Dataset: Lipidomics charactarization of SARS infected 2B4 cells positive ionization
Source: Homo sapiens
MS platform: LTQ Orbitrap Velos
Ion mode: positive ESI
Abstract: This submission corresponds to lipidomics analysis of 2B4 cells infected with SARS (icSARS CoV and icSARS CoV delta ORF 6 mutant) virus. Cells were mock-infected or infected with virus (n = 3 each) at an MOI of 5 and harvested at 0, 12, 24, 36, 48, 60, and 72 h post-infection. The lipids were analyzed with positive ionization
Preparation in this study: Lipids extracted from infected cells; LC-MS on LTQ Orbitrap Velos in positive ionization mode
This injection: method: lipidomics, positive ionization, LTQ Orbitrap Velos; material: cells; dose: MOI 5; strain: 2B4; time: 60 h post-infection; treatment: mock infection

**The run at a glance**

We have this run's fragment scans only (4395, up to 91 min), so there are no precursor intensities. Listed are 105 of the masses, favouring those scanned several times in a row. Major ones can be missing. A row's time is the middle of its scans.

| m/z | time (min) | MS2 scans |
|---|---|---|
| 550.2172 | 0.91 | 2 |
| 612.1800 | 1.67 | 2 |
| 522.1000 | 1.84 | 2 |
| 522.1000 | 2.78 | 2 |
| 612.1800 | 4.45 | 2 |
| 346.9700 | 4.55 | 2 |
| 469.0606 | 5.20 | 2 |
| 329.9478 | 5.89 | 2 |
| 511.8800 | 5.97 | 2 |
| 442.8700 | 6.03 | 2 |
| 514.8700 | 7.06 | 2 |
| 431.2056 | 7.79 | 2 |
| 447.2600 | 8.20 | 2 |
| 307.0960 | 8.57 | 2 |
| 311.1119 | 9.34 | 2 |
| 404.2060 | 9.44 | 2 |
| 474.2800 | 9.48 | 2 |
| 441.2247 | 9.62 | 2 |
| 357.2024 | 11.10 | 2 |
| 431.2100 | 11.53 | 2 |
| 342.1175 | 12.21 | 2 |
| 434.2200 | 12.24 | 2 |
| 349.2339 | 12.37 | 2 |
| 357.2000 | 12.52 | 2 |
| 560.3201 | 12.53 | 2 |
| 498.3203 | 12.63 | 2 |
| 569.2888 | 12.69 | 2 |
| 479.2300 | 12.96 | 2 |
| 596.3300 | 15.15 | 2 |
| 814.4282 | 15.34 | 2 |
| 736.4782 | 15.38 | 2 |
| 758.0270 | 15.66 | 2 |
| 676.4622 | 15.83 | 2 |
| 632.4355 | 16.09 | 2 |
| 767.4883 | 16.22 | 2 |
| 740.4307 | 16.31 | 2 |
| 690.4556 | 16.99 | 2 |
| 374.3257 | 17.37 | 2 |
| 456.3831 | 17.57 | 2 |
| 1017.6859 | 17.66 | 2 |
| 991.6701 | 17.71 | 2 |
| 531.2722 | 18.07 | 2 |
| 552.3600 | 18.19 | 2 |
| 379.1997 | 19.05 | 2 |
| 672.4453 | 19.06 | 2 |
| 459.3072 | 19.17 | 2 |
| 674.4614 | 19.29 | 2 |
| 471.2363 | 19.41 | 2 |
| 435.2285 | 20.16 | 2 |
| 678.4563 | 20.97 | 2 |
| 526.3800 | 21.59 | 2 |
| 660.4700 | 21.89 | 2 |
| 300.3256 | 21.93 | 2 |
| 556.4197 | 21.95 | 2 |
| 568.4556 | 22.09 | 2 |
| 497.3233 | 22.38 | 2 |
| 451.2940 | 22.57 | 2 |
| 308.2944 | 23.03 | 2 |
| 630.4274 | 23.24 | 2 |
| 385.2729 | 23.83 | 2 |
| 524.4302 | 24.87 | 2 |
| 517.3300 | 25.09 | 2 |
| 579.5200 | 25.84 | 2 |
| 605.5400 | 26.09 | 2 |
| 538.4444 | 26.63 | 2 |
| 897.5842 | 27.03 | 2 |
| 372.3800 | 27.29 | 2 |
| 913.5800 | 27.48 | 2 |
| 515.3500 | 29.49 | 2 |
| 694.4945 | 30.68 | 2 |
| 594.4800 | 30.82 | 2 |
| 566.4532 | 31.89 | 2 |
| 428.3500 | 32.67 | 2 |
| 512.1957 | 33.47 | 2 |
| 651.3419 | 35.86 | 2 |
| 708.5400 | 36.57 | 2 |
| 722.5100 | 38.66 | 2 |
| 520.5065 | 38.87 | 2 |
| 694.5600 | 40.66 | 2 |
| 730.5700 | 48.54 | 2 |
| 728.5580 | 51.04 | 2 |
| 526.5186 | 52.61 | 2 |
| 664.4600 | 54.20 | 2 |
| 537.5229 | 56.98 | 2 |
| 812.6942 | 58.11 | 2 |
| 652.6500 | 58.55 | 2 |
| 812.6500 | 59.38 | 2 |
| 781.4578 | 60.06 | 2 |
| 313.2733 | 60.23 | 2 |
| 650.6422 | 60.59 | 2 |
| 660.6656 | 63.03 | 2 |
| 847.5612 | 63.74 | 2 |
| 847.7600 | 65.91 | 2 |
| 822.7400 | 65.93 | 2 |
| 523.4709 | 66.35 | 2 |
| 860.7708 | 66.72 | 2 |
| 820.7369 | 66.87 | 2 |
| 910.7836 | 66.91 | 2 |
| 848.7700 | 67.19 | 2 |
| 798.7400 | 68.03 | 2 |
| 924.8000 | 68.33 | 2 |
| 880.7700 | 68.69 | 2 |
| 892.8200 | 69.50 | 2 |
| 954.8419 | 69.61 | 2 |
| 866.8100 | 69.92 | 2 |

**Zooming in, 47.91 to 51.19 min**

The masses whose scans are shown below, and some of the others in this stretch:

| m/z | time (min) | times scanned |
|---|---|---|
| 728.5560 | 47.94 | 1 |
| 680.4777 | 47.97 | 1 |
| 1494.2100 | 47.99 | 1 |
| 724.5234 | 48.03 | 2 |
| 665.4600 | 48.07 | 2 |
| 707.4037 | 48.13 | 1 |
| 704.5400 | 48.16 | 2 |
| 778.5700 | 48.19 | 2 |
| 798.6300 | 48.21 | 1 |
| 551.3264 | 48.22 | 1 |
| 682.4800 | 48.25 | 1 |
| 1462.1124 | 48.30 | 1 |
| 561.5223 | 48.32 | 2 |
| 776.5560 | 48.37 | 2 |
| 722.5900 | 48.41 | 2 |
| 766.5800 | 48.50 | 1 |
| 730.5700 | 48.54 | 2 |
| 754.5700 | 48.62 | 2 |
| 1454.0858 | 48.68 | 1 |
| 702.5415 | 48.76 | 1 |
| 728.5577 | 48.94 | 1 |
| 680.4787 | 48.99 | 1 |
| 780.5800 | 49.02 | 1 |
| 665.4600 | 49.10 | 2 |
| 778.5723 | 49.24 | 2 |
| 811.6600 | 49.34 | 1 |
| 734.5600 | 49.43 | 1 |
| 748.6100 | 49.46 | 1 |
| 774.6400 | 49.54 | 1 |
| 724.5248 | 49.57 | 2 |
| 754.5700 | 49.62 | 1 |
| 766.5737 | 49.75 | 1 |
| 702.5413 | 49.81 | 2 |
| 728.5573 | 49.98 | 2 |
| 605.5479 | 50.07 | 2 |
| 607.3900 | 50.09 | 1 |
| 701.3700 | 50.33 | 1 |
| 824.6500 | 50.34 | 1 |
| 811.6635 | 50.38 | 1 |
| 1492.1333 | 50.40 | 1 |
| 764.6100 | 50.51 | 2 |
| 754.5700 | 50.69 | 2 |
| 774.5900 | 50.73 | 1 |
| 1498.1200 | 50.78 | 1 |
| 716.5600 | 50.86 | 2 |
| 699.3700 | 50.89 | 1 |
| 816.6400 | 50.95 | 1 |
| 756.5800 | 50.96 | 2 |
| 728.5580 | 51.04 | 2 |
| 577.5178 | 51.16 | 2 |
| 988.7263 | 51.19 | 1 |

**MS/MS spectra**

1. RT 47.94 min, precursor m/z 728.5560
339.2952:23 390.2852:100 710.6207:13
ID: Composition C41H79NO7P+; not identified further.

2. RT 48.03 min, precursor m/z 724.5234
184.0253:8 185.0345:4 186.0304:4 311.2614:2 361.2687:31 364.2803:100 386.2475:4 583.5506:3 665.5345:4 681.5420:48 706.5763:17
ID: C39H76NNaO7P+; most likely C39H76NO7P as [M+Na]+. No structure assigned. This scan alone may not settle the call. Estimated probability 0.89.
Annotated peaks:
  364.2803 C20H39NNaO3+

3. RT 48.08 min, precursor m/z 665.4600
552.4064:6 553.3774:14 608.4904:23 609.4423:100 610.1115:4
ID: Best ion formula, uncertain: C42H64O4P+. The selected precursor is its M+2 isotope peak. Estimated probability 0.62.

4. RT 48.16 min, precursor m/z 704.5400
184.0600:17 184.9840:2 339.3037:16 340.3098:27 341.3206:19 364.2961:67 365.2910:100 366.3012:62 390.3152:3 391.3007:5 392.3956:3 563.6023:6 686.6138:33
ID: Best ion formula, uncertain: C42H74NO7+. This scan alone may not settle the call. Estimated probability 0.67.
Annotated peaks:
  366.3012 C22H40NO3+
  365.2910 C19H41O6+
  364.2961 C23H40O3+•
  341.3206 C25H41+
  339.3037 C25H39+
  184.0600 C8H10NO4+

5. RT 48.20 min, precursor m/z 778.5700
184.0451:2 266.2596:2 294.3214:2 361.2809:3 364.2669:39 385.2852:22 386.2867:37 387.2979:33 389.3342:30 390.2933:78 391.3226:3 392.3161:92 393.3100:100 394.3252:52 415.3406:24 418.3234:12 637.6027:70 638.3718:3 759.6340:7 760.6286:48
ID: Best ion formula, uncertain: C45H81NO7P+. This scan alone may not settle the call.

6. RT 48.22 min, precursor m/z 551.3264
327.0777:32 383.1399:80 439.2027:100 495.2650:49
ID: Tentatively bis(2,4-ditert-butylphenyl) phenyl phosphate, CC(C)(C)c1ccc(OP(=O)(Oc2ccccc2)Oc2ccc(C(C)(C)C)cc2C(C)(C)C)c(C(C)(C)C)c1 or a related isomer (C34H47O4P, [M+H]+). Estimated probability 0.52.
Chance of each structure for C34H47O4P [M+H]+:
  bis(2,4-ditert-butylphenyl) phenyl phosphate, CC(C)(C)c1ccc(OP(=O)(Oc2ccccc2)Oc2ccc(C(C)(C)C)cc2C(C)(C)C)c(C(C)(C)C)c1 34%
  none of these 66%
Annotated peaks:
  495.2650 C30H40O4P+ loss of C4H8
  439.2027 C26H32O4P+
  383.1399 C22H24O4P+
  327.0777 C18H16O4P+

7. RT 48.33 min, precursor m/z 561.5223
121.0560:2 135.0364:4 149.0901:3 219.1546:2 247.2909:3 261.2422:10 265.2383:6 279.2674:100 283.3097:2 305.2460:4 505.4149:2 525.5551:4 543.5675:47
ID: C37H69O3+; most likely C37H68O3 as [M+H]+. No structure assigned. This scan alone may not settle the call. Estimated probability 0.76.
Annotated peaks:
  279.2674 C19H35O+
  261.2422 C15H33O3+

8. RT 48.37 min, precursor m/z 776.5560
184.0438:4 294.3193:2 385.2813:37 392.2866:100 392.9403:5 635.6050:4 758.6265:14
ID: Best ion formula, uncertain: C45H79NO7P+. This scan alone may not settle the call.

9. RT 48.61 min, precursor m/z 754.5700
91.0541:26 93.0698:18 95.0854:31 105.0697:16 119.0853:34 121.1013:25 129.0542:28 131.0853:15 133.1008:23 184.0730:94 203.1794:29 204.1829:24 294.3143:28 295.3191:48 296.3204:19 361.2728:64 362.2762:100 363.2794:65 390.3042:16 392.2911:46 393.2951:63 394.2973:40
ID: Best ion formula, uncertain: C43H81NO7P+. This scan alone may not settle the call. Estimated probability 0.66.
Annotated peaks:
  392.2911 C20H43NO4P+
  361.2728 C23H37O3+
  294.3143 C20H40N+
  203.1794 C15H23+
  184.0730 C5H15NO4P+
  133.1008 C10H13+
  131.0853 C10H11+
  129.0542 C6H9O3+
  121.1013 C9H13+
  119.0853 C9H11+
  105.0697 C8H9+
  95.0854 C7H11+
  93.0698 C7H9+
  91.0541 C7H7+

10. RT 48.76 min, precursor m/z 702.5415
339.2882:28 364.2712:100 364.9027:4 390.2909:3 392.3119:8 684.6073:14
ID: Best ion formula, uncertain: C39H77NO7P+.

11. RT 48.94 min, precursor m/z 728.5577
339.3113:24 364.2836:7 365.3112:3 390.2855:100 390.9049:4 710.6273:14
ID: Best ion formula, uncertain: C41H79NO7P+.

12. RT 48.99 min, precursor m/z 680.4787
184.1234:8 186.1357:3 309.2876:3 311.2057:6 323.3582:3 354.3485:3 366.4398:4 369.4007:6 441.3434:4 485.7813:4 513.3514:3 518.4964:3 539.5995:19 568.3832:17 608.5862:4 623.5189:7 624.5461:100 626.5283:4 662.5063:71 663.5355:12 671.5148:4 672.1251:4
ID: Best ion formula, uncertain: C42H67NO4P+. Another ion of the same compound would help confirm this. Some main peaks are unassigned, so the spectrum may be mixed.

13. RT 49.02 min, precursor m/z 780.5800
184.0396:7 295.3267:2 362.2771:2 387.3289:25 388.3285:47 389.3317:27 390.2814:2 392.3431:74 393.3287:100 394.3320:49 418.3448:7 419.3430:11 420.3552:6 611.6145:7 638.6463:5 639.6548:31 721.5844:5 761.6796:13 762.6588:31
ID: Best ion formula, uncertain: C45H81NO7P+. The selected precursor is its M+2 isotope peak. Estimated probability 0.62.

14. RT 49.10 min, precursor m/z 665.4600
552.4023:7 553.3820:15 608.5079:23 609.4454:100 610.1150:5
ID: [M+H]+ of C42H63O4P; best candidate, uncertain: Tris(2,4-di-tert-butylphenyl)phosphate, CC(C)(C)c1ccc(OP(=O)(Oc2ccc(C(C)(C)C)cc2C(C)(C)C)Oc2ccc(C(C)(C)C)cc2C(C)(C)C)c(C(C)(C)C)c1. The selected precursor is its M+2 isotope peak. Estimated probability 0.52.

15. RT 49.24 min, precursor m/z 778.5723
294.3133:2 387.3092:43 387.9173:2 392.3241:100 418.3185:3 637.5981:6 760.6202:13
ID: Composition C45H81NO7P+; not identified further. This scan alone may not settle the call.

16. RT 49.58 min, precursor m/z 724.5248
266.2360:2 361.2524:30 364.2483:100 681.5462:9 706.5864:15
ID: Composition C41H75NO7P+; not identified further. This scan alone may not settle the call. Estimated probability 0.98.
Annotated peaks:
  364.2483 C21H34NO4+
  361.2524 C26H33O+

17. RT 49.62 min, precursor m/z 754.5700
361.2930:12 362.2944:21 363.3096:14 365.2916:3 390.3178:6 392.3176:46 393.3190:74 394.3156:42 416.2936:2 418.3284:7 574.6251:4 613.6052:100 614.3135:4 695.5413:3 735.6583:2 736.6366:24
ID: Ranked ion formulas (unconfirmed): C41H82NNaO7P+ 0.37.

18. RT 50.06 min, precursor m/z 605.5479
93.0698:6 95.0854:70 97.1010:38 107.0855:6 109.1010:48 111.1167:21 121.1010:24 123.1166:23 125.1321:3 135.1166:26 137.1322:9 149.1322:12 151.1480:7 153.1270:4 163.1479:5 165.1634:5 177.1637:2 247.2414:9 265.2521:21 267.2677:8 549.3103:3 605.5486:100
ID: C39H73O4+; most likely C39H74O5 as [M+H-H2O]+. No structure assigned. Estimated probability 0.95.
Annotated peaks:
  605.5486 precursor
  267.2677 C18H35O+
  265.2521 C18H33O+
  247.2414 C18H31+
  165.1634 C12H21+
  163.1479 C12H19+
  153.1270 C10H17O+
  151.1480 C11H19+
  149.1322 C11H17+
  137.1322 C10H17+
  135.1166 C10H15+
  125.1321 C9H17+
  123.1166 C9H15+
  121.1010 C9H13+
  111.1167 C8H15+
  109.1010 C8H13+
  107.0855 C8H11+
  97.1010 C7H13+
  95.0854 C7H11+
  93.0698 C7H9+

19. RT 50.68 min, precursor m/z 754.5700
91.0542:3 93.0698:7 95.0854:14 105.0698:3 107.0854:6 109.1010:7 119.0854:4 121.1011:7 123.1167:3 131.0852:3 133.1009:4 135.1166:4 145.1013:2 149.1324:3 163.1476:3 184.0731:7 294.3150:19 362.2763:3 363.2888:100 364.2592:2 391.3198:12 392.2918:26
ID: Composition C43H81NO7P+; not identified further. Estimated probability 1.00.
Annotated peaks:
  392.2918 C20H43NO4P+
  391.3198 C25H43O3+
  363.2888 C23H39O3+
  294.3150 C20H40N+
  184.0731 C5H15NO4P+
  135.1166 C10H15+
  133.1009 C10H13+
  121.1011 C9H13+
  119.0854 C9H11+
  109.1010 C8H13+
  107.0854 C8H11+
  95.0854 C7H11+
  93.0698 C7H9+

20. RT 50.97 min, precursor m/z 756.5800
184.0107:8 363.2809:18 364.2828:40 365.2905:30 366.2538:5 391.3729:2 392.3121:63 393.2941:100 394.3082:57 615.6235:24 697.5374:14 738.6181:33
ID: Best ion formula, uncertain: C43H81NO7P+. The selected precursor is its M+2 isotope peak.

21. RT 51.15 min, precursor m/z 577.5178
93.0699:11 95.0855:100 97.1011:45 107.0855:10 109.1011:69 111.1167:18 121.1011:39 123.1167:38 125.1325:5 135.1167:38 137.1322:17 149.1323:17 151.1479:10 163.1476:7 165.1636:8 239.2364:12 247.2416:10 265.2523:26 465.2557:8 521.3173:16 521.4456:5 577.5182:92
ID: Composition C37H69O4+; not identified further. Estimated probability 1.00.
Annotated peaks:
  577.5182 precursor
  265.2523 C18H33O+
  247.2416 C18H31+
  239.2364 C16H31O+
  165.1636 C12H21+
  163.1476 C12H19+
  151.1479 C11H19+
  149.1323 C11H17+
  137.1322 C10H17+
  135.1167 C10H15+
  125.1325 C9H17+
  123.1167 C9H15+
  121.1011 C9H13+
  111.1167 C8H15+
  109.1011 C8H13+
  107.0855 C8H11+
  97.1011 C7H13+
  95.0855 C7H11+
  93.0699 C7H9+

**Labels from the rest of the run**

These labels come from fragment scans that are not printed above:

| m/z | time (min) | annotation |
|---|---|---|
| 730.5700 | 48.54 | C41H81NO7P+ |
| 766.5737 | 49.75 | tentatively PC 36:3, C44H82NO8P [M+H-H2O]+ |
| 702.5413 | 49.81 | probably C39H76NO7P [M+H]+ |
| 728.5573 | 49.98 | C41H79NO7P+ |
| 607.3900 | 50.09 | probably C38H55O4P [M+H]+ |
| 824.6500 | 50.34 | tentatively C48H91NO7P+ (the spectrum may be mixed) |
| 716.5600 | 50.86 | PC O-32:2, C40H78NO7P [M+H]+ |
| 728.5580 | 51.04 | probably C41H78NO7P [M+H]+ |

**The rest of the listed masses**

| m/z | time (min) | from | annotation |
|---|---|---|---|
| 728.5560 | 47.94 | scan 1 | probably C41H79NO7P+ |
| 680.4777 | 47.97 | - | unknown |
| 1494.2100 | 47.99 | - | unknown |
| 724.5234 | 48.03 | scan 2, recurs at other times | probably C39H76NO7P [M+Na]+ (perhaps background, or a peak's tail) |
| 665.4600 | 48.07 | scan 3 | perhaps an isotope peak of C42H64O4P+ |
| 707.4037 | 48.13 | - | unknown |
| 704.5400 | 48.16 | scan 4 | tentatively C42H74NO7+ |
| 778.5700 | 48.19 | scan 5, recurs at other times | tentatively C45H81NO7P+ (perhaps background, or a peak's tail) |
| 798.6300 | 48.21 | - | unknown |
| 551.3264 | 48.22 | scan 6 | tentatively bis(2,4-ditert-butylphenyl) phenyl phosphate or an isomer, C34H47O4P [M+H]+, usually a lab contaminant |
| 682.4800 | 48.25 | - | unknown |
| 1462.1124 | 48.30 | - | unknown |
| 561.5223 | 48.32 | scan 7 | probably C37H68O3 [M+H]+ |
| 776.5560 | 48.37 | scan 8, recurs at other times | tentatively C45H79NO7P+ (perhaps background, or a peak's tail) |
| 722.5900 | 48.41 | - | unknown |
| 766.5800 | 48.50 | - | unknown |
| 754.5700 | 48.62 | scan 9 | tentatively C43H81NO7P+ |
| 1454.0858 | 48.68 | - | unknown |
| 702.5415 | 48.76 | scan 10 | tentatively C39H77NO7P+ |
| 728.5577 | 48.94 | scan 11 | tentatively C41H79NO7P+ |
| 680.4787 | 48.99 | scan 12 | tentatively C42H67NO4P+ (the spectrum may be mixed) |
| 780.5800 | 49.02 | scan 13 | perhaps an isotope peak of C45H81NO7P+ |
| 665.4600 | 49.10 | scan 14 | perhaps an isotope peak of C42H64O4P+ |
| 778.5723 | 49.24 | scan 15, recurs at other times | probably C45H81NO7P+ (perhaps background, or a peak's tail) |
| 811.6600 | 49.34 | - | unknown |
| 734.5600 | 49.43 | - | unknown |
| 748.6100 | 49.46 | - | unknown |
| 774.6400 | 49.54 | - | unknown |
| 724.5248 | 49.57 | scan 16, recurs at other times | probably C41H75NO7P+ (perhaps background, or a peak's tail) |
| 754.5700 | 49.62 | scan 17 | unknown |
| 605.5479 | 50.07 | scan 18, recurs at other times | probably C39H74O5 [M+H-H2O]+ (perhaps background, or a peak's tail) |
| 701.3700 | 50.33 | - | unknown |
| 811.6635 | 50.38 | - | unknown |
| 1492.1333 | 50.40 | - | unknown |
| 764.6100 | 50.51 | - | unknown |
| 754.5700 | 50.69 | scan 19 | C43H81NO7P+ |
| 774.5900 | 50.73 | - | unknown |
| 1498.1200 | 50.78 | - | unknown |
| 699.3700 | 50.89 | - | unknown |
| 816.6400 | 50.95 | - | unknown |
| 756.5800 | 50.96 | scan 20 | perhaps an isotope peak of C43H81NO7P+ |
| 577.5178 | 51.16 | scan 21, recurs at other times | C37H69O4+ (perhaps background, or a peak's tail) |
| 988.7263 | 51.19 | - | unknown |